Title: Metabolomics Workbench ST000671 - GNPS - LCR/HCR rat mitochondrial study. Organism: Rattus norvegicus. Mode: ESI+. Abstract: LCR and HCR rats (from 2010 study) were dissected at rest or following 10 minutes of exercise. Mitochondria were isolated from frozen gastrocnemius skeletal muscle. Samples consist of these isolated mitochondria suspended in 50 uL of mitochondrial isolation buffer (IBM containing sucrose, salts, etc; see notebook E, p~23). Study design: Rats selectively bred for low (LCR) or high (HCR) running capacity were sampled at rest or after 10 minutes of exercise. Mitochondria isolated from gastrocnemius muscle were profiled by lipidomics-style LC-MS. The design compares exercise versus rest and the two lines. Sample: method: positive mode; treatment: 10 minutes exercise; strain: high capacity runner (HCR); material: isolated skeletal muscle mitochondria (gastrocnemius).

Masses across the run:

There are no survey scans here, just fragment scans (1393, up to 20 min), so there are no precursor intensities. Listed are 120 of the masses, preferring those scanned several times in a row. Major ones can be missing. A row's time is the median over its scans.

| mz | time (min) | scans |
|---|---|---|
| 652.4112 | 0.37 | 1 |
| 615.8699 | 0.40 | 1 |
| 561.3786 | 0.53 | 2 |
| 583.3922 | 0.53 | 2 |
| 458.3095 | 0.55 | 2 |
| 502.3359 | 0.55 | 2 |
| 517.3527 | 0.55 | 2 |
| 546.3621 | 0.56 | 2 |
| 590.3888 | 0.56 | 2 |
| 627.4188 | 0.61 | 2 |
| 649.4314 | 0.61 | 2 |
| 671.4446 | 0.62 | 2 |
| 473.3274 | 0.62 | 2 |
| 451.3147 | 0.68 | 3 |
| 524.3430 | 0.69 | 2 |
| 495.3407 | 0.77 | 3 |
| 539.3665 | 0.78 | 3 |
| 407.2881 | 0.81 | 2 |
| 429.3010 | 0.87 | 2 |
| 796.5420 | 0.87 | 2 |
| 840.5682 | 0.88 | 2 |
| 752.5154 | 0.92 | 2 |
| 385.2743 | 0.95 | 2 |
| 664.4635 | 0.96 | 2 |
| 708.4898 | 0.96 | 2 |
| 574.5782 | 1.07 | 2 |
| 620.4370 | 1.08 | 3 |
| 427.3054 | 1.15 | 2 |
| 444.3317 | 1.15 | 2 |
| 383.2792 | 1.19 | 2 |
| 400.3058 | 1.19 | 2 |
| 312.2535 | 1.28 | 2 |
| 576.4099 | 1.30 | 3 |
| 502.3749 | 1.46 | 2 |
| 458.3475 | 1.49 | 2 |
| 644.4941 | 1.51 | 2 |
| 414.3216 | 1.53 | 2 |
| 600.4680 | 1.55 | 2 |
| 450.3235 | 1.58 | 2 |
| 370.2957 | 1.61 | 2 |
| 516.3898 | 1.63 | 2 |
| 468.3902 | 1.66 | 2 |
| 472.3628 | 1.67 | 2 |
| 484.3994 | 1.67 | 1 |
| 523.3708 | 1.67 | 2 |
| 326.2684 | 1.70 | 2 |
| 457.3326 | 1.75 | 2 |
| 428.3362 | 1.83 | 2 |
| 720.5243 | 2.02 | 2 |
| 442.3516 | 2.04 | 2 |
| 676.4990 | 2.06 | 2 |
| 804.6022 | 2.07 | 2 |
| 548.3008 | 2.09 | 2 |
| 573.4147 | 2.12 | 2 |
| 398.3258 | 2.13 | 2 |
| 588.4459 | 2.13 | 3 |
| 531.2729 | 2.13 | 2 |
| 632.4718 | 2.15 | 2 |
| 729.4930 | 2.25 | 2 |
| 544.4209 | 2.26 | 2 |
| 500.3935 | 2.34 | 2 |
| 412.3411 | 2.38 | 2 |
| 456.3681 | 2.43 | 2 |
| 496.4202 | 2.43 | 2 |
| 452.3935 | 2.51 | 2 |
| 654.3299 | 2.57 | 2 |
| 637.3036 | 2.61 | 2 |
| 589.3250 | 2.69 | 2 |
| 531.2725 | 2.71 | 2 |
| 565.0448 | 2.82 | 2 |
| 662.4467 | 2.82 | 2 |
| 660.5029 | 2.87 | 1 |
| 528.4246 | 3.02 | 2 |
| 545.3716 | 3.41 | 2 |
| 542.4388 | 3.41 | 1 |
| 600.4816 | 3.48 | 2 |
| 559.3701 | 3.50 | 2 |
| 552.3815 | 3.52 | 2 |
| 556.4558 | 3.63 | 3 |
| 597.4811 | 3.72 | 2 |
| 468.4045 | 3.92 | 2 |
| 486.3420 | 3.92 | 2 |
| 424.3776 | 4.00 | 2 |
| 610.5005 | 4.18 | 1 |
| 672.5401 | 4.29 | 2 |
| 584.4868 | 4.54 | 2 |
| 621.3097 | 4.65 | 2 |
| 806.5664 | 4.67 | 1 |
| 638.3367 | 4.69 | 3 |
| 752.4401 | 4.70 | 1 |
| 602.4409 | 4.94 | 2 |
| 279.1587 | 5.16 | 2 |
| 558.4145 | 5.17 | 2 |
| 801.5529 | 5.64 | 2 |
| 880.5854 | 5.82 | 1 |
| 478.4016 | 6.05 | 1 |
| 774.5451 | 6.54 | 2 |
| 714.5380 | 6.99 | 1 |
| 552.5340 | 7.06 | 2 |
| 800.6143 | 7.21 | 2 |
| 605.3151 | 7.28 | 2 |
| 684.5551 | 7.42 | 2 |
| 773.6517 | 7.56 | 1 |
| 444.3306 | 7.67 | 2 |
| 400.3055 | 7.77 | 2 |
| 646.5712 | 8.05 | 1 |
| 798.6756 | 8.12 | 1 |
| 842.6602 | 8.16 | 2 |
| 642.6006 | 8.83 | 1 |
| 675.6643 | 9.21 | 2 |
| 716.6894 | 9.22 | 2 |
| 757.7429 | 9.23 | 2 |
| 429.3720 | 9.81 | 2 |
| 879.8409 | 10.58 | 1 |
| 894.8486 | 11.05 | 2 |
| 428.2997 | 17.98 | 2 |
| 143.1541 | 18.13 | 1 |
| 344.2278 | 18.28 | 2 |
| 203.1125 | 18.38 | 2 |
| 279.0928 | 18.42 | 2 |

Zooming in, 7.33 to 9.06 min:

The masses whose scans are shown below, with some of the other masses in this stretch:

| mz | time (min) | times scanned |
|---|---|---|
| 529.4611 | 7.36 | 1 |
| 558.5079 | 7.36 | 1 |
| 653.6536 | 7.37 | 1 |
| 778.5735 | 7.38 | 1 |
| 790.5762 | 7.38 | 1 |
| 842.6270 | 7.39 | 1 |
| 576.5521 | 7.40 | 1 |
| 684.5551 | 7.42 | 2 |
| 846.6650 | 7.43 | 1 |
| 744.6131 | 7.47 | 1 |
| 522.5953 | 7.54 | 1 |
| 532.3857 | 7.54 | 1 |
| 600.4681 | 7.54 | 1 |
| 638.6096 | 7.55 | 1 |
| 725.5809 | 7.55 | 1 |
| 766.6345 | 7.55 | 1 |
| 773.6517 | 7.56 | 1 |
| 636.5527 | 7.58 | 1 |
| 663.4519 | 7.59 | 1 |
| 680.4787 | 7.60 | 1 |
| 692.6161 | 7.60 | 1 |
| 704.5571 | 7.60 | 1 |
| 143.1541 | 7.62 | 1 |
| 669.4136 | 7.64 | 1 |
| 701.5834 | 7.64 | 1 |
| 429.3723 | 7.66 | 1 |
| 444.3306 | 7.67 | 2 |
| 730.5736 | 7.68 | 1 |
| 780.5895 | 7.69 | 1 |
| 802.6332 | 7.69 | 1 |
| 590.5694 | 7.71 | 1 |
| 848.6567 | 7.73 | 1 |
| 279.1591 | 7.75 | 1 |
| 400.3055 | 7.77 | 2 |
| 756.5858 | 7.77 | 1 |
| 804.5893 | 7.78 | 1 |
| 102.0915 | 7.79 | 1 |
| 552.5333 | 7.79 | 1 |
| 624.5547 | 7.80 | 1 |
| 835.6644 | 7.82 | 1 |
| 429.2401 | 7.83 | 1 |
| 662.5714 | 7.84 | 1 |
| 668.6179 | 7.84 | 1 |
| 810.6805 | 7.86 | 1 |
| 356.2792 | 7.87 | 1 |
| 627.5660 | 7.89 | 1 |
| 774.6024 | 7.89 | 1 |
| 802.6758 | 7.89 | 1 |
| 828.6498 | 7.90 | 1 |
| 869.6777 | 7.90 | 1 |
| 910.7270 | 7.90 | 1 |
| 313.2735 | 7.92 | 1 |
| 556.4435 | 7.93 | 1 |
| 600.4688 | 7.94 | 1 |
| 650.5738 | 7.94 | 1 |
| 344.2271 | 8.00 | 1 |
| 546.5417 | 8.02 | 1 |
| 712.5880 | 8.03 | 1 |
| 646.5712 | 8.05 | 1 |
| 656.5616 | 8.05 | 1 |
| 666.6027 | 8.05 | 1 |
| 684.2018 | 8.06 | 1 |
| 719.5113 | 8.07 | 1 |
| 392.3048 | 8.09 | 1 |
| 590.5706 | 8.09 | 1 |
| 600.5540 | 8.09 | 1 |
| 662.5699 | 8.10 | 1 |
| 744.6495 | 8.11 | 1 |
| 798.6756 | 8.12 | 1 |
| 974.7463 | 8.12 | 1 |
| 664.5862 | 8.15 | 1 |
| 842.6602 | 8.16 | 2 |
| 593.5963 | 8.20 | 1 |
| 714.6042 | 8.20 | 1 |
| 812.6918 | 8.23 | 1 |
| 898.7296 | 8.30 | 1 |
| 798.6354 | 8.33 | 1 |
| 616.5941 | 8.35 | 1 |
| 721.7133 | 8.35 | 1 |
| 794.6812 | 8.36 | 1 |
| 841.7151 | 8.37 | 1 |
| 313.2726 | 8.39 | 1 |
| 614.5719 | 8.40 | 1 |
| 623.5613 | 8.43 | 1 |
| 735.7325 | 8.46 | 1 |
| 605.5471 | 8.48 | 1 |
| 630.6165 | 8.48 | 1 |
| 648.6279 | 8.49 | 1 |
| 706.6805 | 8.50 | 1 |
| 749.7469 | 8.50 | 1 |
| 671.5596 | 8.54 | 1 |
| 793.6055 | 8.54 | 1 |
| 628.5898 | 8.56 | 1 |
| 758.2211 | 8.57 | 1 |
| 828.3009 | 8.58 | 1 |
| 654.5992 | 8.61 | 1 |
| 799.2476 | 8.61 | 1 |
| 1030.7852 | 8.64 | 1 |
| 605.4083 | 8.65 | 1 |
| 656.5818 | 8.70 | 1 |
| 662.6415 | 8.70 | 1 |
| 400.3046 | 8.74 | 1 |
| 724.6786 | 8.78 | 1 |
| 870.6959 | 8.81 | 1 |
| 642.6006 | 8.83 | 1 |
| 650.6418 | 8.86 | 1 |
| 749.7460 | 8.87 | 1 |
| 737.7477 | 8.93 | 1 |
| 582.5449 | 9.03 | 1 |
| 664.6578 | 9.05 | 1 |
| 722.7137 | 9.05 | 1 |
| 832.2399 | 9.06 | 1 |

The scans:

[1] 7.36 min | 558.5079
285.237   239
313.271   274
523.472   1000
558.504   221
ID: Ion formula probably C33H68NO5+.
Assigned peaks: 523.472 = C33H63O4+ loss of H2O + NH3; 558.504 = precursor

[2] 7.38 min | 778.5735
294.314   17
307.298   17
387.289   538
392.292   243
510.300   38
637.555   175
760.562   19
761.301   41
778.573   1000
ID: Tentatively the lipid PE O-40:6 (C45H80NO7P, [M+H]+).
Assigned peaks: 387.289 = C25H39O3+; 392.292 = C20H43NO4P+; 510.300 = C27H45NO6P+; 778.573 = precursor

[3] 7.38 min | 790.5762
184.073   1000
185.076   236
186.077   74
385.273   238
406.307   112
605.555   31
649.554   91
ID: Ion formula probably C46H81NO7P+. Class: Glycerophospholipids.
Assigned peaks: 184.073 = C5H15NO4P+; 406.307 = C21H45NO4P+

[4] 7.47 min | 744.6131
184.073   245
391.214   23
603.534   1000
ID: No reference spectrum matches. Ranked ion formulas (unconfirmed): C46H82NO6+, score 0.51. The first would be C46H78O6 as [M+NH4]+.

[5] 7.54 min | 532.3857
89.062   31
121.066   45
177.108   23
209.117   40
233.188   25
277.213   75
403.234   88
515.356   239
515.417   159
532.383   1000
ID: Tentatively CC(C)(C)CC(C)(C)c1ccc(OCCOCCOCCOCCOCCOCCOCCO)cc1 (C28H50O8, [M+NH4]+). A better scan would help confirm this.
Chance of each structure for C28H50O8 [M+NH4]+: CC(C)(C)CC(C)(C)c1ccc(OCCOCCOCCOCCOCCOCCOCCO)cc1 0.69; other 0.31
Assigned peaks: 121.066 = C8H9O+; 209.117 = C12H17O3+; 403.234 = C20H35O8+ loss of C8H19N; 515.356 = C28H51O8+ loss of NH3; 532.383 = precursor

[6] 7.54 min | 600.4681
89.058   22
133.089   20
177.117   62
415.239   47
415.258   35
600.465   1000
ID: Ion formula probably C30H66NO10+. The call may need more than this one scan.

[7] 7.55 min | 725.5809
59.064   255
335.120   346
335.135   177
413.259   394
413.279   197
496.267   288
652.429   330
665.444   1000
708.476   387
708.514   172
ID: The ion is C45H77N2O5+. Another ion of the same compound would help confirm this.

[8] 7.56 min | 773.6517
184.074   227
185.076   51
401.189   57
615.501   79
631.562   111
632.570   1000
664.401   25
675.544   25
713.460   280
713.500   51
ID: Ion formula probably C44H90N2O6P+.

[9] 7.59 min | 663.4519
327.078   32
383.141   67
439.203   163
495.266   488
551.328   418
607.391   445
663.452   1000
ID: C42H63O4P, seen as [M+H]+. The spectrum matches Tris(2,4-di-tert-butylphenyl)phosphate, CC(C)(C)c1ccc(OP(=O)(Oc2ccc(C(C)(C)C)cc2C(C)(C)C)Oc2ccc(C(C)(C)C)cc2C(C)(C)C)c(C(C)(C)C)c1 (MSI level 2). Stereochemistry is not determined. Belongs to Organic phosphoric acids and derivatives.
Assigned peaks: 383.141 = C22H24O4P+; 439.203 = C26H32O4P+; 495.266 = C30H40O4P+ loss of C12H24; 551.328 = C34H48O4P+ loss of C8H16; 607.391 = C38H56O4P+ loss of C4H8; 663.452 = precursor

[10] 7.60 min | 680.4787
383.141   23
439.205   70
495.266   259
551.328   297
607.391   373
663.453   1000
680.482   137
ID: Comes out with scan 9, and the two masses fit one molecule, C42H63O4P, as [M+H]+ there and [M+NH4]+ here. Likely Tris(2,4-di-tert-butylphenyl)phosphate, CC(C)(C)c1ccc(OP(=O)(Oc2ccc(C(C)(C)C)cc2C(C)(C)C)Oc2ccc(C(C)(C)C)cc2C(C)(C)C)c(C(C)(C)C)c1 (C42H63O4P, [M+NH4]+). Class: Organic phosphoric acids and derivatives.
Chance of each structure for C42H63O4P [M+NH4]+: Tris(2,4-di-tert-butylphenyl)phosphate, CC(C)(C)c1ccc(OP(=O)(Oc2ccc(C(C)(C)C)cc2C(C)(C)C)Oc2ccc(C(C)(C)C)cc2C(C)(C)C)c(C(C)(C)C)c1 0.73; tris(3,5-ditert-butylphenyl) phosphate, CC(C)(C)c1cc(OP(=O)(Oc2cc(C(C)(C)C)cc(C(C)(C)C)c2)Oc2cc(C(C)(C)C)cc(C(C)(C)C)c2)cc(C(C)(C)C)c1 0.04; other 0.23
Assigned peaks: 439.205 = C26H32O4P+; 495.266 = C30H40O4P+ loss of C12H27N; 551.328 = C34H48O4P+ loss of C8H19N; 607.391 = C38H56O4P+ loss of C4H11N; 663.453 = C42H64O4P+ loss of NH3; 680.482 = precursor

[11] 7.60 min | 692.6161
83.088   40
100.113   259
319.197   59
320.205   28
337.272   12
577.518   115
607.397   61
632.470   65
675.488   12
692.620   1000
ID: Likely formula C43H81NO5 ([M+H]+, ion C43H82NO5+). A better scan would help confirm this.
Assigned peaks: 100.113 = C6H14N+; 337.272 = C21H37O3+; 577.518 = C37H69O4+ loss of C6H13NO; 692.620 = precursor

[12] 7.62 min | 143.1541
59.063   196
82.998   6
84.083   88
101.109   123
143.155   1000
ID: Ion formula probably C8H19N2+. Another ion of the same compound would help confirm this.

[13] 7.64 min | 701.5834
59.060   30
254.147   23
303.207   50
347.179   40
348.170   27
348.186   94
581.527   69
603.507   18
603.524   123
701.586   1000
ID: Ion formula probably C43H77N2O5+. Another ion of the same compound would help confirm this.
Assigned peaks: 59.060 = C2H7N2+; 303.207 = C18H27N2O2+; 603.507 = C37H67N2O4+ loss of C6H10O; 603.524 = C41H67N2O+; 701.586 = precursor

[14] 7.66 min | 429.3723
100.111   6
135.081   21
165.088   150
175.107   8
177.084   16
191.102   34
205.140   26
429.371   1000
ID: Ion formula probably C29H49O2+.

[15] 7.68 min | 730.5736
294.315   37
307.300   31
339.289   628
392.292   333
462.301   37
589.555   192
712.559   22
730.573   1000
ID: Comes out with scan 11, and together they fit one molecule, C43H81NO5, as [M+H]+ there and [M+K]+ here. From this scan alone: Tentatively the lipid PE O-36:2 (C41H80NO7P, [M+H]+).
Assigned peaks: 294.315 = C20H40N+; 307.300 = C21H39O+; 339.289 = C21H39O3+; 392.292 = C20H43NO4P+; 462.301 = C23H45NO6P+; 589.555 = C39H73O3+ loss of C2H8NO4P; 730.573 = precursor

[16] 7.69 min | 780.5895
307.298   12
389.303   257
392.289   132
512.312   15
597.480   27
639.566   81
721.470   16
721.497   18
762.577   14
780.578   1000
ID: The ion is C45H83NO7P+.

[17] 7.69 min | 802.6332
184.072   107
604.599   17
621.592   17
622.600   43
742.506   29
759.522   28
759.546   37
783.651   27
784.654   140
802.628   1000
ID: Ion formula probably C45H89NO8P+. A better scan would help confirm this.

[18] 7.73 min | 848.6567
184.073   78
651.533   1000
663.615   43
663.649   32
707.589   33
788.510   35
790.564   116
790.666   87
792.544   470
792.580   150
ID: Probably HexCer 42:2;O3, C48H91NO9, as [M+Na]+. Another ion of the same compound would help confirm this.

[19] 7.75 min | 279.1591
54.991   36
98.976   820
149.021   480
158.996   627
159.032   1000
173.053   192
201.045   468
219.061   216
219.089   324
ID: Probably not a sample metabolite as such: calcium adduct ion, CaC10H27N2O4+.

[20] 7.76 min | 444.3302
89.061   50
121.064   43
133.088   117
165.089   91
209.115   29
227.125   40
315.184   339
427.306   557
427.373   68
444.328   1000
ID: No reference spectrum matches. No confident formula. Precursor loses NH3 to 427.306. Small ions: 89.061 C4H9O2+.

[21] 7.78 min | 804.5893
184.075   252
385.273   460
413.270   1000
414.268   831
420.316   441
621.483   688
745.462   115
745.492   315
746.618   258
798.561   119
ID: Ion formula probably C47H83NO7P+. A better scan would help confirm this.
Assigned peaks: 184.075 = C5H15NO4P+; 413.270 = C26H37O4+; 621.483 = C34H70O7P+ loss of C13H13N

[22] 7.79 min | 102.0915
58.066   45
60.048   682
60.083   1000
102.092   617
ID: Ion formula probably C5H12NO+.

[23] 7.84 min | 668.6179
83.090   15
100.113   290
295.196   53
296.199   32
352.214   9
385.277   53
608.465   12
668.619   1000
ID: Ion formula probably C41H82NO5+.
Chance of each structure for C41H81NO5 [M+H]+: CCCCCCCCCCCCCCCC(=O)OCC(COCCN(CC)CC)OC(=O)CCCCCCCCCCCCCCC (in silico) 0.14; other 0.86
Assigned peaks: 100.113 = C6H14N+; 296.199 = C17H28O4+•; 668.619 = precursor

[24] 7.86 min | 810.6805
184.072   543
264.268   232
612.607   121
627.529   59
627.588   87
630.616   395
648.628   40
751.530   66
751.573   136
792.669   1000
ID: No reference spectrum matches. No confident formula. Precursor loses H2O to 792.669, C6H12O6 to 630.616.

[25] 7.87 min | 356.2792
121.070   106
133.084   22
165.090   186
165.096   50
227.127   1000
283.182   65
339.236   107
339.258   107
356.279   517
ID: Tentatively CC(C)(C)CC(C)(C)c1ccc(OCCOCCOCCO)cc1 (C20H34O4, [M+NH4]+). A better scan would help confirm this.
Chance of each structure for C20H34O4 [M+NH4]+: CC(C)(C)CC(C)(C)c1ccc(OCCOCCOCCO)cc1 0.66; other 0.34
Assigned peaks: 227.127 = C12H19O4+ loss of C8H19N; 356.279 = precursor

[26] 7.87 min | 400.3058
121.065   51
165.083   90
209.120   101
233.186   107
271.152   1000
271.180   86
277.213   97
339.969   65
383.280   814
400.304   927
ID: Ion formula probably C22H42NO5+. A better scan would help confirm this.

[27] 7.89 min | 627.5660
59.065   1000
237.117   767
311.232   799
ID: Ion formula probably C37H75N2O5+. Another ion of the same compound would help confirm this.

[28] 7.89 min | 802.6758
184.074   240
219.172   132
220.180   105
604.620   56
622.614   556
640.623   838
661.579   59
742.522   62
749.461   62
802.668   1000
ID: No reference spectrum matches. No confident formula. Precursor loses C6H10O5 to 640.623, C6H12O6 to 622.614.

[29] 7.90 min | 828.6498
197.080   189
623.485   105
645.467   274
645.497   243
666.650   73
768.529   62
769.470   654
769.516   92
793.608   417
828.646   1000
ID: Ion formula probably C47H91NO8P+. A better scan would help confirm this.

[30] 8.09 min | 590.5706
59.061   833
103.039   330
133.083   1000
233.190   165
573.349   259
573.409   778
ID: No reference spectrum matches. No confident formula. Small ions: 103.039 C4H7O3+, 59.061 C2H7N2+.

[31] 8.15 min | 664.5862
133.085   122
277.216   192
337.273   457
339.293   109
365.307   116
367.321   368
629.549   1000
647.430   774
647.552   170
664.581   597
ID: DG 18:2_20:1, C41H74O5, [M+NH4]+; diacylglycerol by its class-specific fragments. Double-bond positions are not determined.
Assigned peaks: 277.216 = C18H29O2+; 337.273 = C21H37O3+; 339.293 = C24H37N+•; 365.307 = C23H41O3+; 367.321 = C23H43O3+; 629.549 = C41H73O4+ loss of H2O + NH3; 664.581 = precursor

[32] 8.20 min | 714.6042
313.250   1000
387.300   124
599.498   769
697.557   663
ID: Ion formula probably C45H80NO5+. A better scan would help confirm this.

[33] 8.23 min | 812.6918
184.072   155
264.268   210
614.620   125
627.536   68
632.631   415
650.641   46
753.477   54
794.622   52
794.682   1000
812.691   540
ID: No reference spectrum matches. No confident formula. Precursor loses H2O to 794.682, C6H12O6 to 632.631.

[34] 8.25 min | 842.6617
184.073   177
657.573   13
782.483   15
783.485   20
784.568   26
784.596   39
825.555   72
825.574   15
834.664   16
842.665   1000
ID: Fragments are those of a phosphatidylcholine. Mass fits PC 40:2, C48H92NO8P, as [M+H]+.
Assigned peaks: 184.073 = C5H15NO4P+; 784.596 = C45H85O8P+•; 842.665 = precursor

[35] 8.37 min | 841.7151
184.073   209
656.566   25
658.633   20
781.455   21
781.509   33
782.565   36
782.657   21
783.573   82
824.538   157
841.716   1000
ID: sphingomyelin; SM 44:2;O2; C49H97N2O6P; [M+H]+. Sum composition; the individual chains are not resolved.
Assigned peaks: 184.073 = C5H15NO4P+; 841.716 = precursor

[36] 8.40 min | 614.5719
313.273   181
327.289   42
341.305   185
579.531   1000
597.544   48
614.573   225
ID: The ion is C37H76NO5+.

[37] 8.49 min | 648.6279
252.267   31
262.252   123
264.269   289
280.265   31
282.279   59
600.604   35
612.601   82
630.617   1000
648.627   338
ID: The ion is C42H82NO3+. Class: Sphingolipids.
Assigned peaks: 262.252 = C18H32N+; 264.269 = C18H34N+; 282.279 = C18H36NO+; 630.617 = C42H80NO2+ loss of H2O; 648.627 = precursor

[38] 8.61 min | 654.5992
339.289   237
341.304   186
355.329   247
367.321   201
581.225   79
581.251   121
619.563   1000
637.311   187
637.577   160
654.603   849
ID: DG 37:1, C40H76O5, [M+NH4]+; diacylglycerol by its class-specific fragments.
Assigned peaks: 339.289 = C21H39O3+; 341.304 = C21H41O3+; 367.321 = C23H43O3+; 619.563 = C40H75O4+ loss of H2O + NH3; 637.577 = C40H77O5+ loss of NH3; 654.603 = precursor

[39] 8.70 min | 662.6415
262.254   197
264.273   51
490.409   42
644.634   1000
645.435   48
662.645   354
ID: Likely formula C43H83NO3 ([M+H]+, ion C43H84NO3+).
Assigned peaks: 262.254 = C18H32N+; 644.634 = C43H82NO2+ loss of H2O; 662.645 = precursor

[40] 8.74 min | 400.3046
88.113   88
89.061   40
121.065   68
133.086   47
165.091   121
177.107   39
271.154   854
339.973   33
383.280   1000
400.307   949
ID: The ion is C22H42NO5+. Class: Benzene and substituted derivatives.
Assigned peaks: 121.065 = C8H9O+; 165.091 = C10H13O2+; 271.154 = C14H23O5+ loss of C8H19N; 383.280 = C22H39O5+ loss of NH3; 400.307 = precursor

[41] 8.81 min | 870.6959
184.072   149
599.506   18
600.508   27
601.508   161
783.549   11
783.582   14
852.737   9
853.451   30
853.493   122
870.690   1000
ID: PC 42:2, C50H96NO8P, [M+H]+; phosphatidylcholine by its class-specific fragments.

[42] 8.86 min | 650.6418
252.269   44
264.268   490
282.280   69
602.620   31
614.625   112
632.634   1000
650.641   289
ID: The fragments point to ceramide: Cer 18:1;O2/24:0, C42H83NO3, [M+H]+. Double-bond positions are not determined.
Assigned peaks: 252.269 = C17H34N+; 264.268 = C18H34N+; 282.280 = C18H36NO+; 614.625 = C42H80NO+ loss of 2 H2O; 632.634 = C42H82NO2+ loss of H2O; 650.641 = precursor

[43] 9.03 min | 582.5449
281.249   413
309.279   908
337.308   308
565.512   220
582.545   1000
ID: Likely formula C36H68O4 ([M+NH4]+, ion C36H72NO4+).
Assigned peaks: 281.249 = C18H33O2+; 309.279 = C20H37O2+; 582.545 = precursor

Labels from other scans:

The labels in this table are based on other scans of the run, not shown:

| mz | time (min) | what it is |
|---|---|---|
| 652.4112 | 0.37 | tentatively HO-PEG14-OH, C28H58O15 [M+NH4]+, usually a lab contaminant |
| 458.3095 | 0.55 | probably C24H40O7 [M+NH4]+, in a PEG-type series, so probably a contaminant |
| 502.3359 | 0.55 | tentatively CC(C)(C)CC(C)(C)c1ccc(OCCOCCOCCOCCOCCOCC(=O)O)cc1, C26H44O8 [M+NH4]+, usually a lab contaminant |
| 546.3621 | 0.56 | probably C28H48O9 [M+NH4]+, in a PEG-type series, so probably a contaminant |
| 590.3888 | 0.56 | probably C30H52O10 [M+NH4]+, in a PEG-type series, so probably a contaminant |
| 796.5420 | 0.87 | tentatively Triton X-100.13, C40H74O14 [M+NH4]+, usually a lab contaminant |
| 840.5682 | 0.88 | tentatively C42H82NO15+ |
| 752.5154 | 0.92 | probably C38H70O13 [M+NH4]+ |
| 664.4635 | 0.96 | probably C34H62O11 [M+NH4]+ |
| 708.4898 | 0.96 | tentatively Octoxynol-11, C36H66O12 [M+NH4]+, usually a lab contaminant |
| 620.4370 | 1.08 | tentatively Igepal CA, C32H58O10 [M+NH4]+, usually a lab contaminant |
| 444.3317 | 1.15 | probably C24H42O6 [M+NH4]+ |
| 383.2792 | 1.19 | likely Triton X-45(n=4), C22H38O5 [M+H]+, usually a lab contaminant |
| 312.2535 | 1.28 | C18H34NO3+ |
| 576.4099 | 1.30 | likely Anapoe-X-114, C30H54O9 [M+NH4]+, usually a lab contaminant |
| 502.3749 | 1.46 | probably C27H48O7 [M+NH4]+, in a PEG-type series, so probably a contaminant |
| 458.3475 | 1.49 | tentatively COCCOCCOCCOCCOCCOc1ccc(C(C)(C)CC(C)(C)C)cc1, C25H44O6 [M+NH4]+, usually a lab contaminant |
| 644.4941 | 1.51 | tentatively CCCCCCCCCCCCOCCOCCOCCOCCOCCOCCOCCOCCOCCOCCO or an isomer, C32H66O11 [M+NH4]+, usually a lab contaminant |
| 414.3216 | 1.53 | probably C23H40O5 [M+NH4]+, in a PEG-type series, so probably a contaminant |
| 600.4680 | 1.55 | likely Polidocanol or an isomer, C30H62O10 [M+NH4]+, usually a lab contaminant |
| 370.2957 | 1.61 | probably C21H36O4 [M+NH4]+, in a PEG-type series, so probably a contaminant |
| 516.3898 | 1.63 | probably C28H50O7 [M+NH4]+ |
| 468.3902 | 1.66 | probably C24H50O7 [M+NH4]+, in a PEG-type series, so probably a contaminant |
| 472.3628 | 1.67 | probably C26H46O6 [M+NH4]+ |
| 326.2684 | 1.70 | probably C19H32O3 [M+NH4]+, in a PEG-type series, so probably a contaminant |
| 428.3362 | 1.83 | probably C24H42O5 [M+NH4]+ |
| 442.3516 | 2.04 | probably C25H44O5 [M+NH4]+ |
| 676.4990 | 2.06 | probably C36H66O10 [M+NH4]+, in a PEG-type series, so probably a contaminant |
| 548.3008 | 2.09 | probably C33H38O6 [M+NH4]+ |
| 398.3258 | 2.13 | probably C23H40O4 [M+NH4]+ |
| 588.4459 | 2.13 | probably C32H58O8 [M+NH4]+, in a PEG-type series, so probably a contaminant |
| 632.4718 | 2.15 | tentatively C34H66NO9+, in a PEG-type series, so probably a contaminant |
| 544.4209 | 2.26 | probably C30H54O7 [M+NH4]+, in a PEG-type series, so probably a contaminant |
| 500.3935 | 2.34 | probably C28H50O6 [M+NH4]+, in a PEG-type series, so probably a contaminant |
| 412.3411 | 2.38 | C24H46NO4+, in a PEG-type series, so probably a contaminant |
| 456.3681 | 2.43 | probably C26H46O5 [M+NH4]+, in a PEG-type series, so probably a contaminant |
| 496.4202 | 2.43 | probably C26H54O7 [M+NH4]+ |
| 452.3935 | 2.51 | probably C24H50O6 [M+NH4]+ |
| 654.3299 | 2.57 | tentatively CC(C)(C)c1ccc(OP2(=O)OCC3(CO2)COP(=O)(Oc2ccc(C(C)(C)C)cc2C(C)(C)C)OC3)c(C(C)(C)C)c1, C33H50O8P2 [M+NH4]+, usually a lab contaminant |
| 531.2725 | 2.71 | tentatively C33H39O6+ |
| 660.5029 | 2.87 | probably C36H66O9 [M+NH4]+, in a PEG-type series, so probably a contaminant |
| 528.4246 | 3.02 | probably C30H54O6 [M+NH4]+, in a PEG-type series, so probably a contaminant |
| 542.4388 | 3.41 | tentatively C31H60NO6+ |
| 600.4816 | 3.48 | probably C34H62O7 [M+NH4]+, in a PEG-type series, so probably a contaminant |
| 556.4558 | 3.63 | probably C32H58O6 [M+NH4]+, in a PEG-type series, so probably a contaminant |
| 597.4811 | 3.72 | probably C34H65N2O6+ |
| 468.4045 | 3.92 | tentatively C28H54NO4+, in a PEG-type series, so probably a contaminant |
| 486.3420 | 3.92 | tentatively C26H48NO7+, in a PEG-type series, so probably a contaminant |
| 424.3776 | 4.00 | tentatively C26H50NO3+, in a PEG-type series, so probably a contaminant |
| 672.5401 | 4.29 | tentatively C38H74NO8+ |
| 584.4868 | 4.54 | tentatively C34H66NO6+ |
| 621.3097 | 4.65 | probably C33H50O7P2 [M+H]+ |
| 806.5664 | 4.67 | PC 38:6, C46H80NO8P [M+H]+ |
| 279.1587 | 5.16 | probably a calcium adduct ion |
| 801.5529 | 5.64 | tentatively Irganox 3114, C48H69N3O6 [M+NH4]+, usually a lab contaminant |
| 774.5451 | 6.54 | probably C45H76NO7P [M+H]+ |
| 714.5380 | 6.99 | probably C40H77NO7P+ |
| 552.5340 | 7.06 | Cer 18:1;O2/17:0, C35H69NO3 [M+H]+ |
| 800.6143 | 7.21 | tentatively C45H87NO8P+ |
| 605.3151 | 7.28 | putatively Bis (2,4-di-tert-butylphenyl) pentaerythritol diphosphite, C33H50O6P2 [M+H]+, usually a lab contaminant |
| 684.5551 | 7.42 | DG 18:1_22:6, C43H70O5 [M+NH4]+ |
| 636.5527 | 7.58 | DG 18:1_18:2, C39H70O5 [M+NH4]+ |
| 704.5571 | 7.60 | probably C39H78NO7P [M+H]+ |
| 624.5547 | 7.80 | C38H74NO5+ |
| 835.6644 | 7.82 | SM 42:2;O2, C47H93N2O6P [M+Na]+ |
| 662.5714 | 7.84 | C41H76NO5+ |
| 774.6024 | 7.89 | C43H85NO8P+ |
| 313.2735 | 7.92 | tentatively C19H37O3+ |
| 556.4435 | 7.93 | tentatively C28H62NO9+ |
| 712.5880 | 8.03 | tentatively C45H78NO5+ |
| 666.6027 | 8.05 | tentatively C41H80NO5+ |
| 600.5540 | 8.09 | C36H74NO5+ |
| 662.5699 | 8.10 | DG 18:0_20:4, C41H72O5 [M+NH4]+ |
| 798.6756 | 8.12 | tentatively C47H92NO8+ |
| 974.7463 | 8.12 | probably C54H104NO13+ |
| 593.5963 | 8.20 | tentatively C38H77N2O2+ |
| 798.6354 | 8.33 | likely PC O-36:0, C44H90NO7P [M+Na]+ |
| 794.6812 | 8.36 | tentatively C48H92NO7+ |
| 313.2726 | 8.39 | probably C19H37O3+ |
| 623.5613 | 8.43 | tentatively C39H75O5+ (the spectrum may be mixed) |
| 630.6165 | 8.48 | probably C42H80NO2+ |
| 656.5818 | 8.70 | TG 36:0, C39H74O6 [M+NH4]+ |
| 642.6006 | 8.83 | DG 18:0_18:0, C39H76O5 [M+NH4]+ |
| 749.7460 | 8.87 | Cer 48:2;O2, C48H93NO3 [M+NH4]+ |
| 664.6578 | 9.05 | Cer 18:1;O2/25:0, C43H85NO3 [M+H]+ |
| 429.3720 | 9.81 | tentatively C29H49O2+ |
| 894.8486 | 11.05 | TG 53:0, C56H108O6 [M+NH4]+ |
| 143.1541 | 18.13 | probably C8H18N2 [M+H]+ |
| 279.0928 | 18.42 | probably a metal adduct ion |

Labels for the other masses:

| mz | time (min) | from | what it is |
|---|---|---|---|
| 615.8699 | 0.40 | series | likely an ethoxylated polymer, in a series with steps of C2H4O |
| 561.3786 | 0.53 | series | likely an ethoxylated polymer, in a series with steps of C2H4O |
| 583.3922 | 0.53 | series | likely an ethoxylated polymer, in a series with steps of C2H4O |
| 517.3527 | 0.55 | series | likely an ethoxylated polymer, in a series with steps of C2H4O |
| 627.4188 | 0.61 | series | likely an ethoxylated polymer, in a series with steps of C2H4O |
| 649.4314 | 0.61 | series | likely an ethoxylated polymer, in a series with steps of C2H4O |
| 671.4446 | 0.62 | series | likely an ethoxylated polymer, in a series with steps of C2H4O |
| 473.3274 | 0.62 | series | likely an ethoxylated polymer, in a series with steps of C2H4O |
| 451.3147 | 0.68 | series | likely an ethoxylated polymer, in a series with steps of C2H4O |
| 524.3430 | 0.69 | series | likely an ethoxylated polymer, in a series with steps of C2H4O |
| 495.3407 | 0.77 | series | likely an ethoxylated polymer, in a series with steps of C2H4O |
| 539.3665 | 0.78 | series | likely an ethoxylated polymer, in a series with steps of C2H4O |
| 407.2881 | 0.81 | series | likely an ethoxylated polymer, in a series with steps of C2H4O |
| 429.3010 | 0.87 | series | likely an ethoxylated polymer, in a series with steps of C2H4O |
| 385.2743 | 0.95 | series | likely an ethoxylated polymer, in a series with steps of C2H4O |
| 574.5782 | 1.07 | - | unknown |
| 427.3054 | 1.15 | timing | probably [M+H]+ of the molecule that gives 444.3317 (C24H42O6) |
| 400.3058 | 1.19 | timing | probably [M+NH4]+ of the molecule that gives 383.2792 (likely Triton X-45(n=4)), usually a lab contaminant |
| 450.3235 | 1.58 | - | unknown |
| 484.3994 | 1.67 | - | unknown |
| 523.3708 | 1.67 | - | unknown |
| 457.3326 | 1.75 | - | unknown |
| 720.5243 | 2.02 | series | likely an ethoxylated polymer, in a series with steps of C2H4O |
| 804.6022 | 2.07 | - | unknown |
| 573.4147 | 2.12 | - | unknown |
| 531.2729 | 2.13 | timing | probably [M+H]+ of the molecule that gives 548.3008 (C33H38O6) |
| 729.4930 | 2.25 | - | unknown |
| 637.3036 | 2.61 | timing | probably [M+H]+ of the molecule that gives 654.3299 (C33H50O8P2), usually a lab contaminant |
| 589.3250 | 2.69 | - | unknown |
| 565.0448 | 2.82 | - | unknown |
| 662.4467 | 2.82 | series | likely an ethoxylated polymer, in a series with steps of C2H4O |
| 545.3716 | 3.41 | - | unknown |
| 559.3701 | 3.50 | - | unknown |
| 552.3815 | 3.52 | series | likely an ethoxylated polymer, in a series with steps of C2H4O |
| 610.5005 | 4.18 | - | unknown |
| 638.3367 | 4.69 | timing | probably [M+NH4]+ of the molecule that gives 621.3097 (C33H50O7P2) |
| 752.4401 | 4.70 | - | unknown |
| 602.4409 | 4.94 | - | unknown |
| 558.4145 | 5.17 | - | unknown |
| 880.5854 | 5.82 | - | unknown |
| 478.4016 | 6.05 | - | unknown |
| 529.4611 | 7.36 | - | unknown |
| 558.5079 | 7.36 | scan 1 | tentatively C33H68NO5+ |
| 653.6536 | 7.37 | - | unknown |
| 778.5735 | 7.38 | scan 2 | tentatively PE O-40:6, C45H80NO7P [M+H]+ |
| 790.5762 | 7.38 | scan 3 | tentatively C46H81NO7P+ |
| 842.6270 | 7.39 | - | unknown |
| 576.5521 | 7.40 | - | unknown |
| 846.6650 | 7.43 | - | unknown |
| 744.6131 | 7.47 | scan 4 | unknown |
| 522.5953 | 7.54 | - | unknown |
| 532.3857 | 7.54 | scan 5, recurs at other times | tentatively CC(C)(C)CC(C)(C)c1ccc(OCCOCCOCCOCCOCCOCCOCCO)cc1, C28H50O8 [M+NH4]+, usually a lab contaminant (perhaps background, or a peak's tail) |
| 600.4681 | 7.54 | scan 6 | tentatively C30H66NO10+ |
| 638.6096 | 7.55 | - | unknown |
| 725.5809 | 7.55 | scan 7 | probably C45H77N2O5+ |
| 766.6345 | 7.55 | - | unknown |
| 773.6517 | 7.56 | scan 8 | tentatively C44H90N2O6P+ |
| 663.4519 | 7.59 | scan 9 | putatively Tris(2,4-di-tert-butylphenyl)phosphate, C42H63O4P [M+H]+, usually a lab contaminant |
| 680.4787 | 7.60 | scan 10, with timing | probably [M+NH4]+ of the molecule that gives 663.4519 (putatively Tris(2,4-di-tert-butylphenyl)phosphate), usually a lab contaminant |
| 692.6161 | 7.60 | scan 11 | probably C43H81NO5 [M+H]+ |
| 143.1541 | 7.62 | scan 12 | tentatively C8H19N2+ |
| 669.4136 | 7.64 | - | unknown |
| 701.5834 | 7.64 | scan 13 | tentatively C43H77N2O5+ |
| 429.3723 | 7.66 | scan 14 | tentatively C29H49O2+ |
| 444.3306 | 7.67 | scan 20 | unknown |
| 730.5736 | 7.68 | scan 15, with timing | tentatively PE O-36:2, C41H80NO7P [M+H]+, though it may just be [M+K]+ of the molecule that gives 692.6161 (C43H81NO5) |
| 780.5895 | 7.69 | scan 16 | probably C45H83NO7P+ |
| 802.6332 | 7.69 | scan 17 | tentatively C45H89NO8P+ |
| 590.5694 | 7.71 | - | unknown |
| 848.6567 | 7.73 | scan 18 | likely HexCer 42:2;O3, C48H91NO9 [M+Na]+ |
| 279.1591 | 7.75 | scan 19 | probably a calcium adduct ion |
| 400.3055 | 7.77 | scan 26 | tentatively C22H42NO5+ |
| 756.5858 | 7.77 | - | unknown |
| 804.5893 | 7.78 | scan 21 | tentatively C47H83NO7P+ |
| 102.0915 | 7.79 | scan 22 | tentatively C5H12NO+ |
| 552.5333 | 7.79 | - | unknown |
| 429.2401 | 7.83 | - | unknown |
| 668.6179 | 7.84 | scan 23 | tentatively C41H82NO5+ |
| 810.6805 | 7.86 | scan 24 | unknown |
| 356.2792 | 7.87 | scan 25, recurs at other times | tentatively CC(C)(C)CC(C)(C)c1ccc(OCCOCCOCCO)cc1, C20H34O4 [M+NH4]+, usually a lab contaminant (perhaps background, or a peak's tail) |
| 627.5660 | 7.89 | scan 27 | tentatively C37H75N2O5+ |
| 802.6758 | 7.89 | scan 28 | unknown |
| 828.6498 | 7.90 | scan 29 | tentatively C47H91NO8P+ |
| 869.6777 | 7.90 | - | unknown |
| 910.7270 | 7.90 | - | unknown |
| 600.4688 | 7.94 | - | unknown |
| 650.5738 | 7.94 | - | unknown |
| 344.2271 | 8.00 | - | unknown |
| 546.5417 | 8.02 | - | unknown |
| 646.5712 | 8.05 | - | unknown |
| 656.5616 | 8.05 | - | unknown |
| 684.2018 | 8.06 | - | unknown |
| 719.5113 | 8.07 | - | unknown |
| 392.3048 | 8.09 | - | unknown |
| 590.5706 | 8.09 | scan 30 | unknown |
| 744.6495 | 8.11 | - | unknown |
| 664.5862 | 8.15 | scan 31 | DG 18:2_20:1, C41H74O5 [M+NH4]+ |
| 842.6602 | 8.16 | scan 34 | PC 40:2, C48H92NO8P [M+H]+ |
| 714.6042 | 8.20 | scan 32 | tentatively C45H80NO5+ |
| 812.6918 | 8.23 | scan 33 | unknown |
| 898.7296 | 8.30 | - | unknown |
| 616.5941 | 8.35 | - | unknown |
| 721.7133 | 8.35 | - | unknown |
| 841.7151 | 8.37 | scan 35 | SM 44:2;O2, C49H97N2O6P [M+H]+ |
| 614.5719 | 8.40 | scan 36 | probably C37H76NO5+ |
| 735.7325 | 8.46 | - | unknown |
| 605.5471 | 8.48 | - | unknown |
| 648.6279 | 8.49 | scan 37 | C42H82NO3+ |
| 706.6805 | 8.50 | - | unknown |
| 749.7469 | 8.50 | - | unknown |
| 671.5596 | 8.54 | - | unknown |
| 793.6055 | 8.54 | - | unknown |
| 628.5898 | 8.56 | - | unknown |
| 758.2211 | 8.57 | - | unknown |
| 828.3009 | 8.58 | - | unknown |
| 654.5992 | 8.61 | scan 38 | DG 37:1, C40H76O5 [M+NH4]+ |
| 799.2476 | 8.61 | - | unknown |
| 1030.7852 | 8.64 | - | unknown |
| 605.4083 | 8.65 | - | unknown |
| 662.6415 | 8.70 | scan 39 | probably C43H83NO3 [M+H]+ |
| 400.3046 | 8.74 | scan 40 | C22H42NO5+ |
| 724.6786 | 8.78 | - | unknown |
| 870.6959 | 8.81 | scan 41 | PC 42:2, C50H96NO8P [M+H]+ |
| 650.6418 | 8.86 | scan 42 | Cer 18:1;O2/24:0, C42H83NO3 [M+H]+ |
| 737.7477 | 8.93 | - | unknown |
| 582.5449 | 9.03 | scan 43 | probably C36H68O4 [M+NH4]+ |
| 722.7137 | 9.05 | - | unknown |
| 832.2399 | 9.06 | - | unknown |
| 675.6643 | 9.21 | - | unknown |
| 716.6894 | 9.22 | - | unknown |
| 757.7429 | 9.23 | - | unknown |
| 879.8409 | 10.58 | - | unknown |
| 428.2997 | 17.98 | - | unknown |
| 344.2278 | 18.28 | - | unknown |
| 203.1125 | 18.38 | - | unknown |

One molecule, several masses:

- At 1.15 min, 2 masses probably come from one molecule, C24H42O6: 444.3317 [M+NH4]+ and 427.3054 [M+H]+.
- At 1.19 min, 2 masses probably come from one molecule, likely Triton X-45(n=4) (C22H38O5), usually a lab contaminant: 383.2792 [M+H]+ and 400.3058 [M+NH4]+.
- At 2.09 min, 2 masses probably come from one molecule, C33H38O6: 548.3008 [M+NH4]+ and 531.2729 [M+H]+.
- At 2.57 min, 2 masses probably come from one molecule, tentatively CC(C)(C)c1ccc(OP2(=O)OCC3(CO2)COP(=O)(Oc2ccc(C(C)(C)C)cc2C(C)(C)C)OC3)c(C(C)(C)C)c1 (C33H50O8P2), usually a lab contaminant: 654.3299 [M+NH4]+ and 637.3036 [M+H]+.
- At 4.65 min, 2 masses probably come from one molecule, C33H50O7P2: 621.3097 [M+H]+ and 638.3367 [M+NH4]+.
- At 7.59 min, 2 masses probably come from one molecule, putatively Tris(2,4-di-tert-butylphenyl)phosphate (C42H63O4P), usually a lab contaminant: 663.4519 [M+H]+ and 680.4787 [M+NH4]+.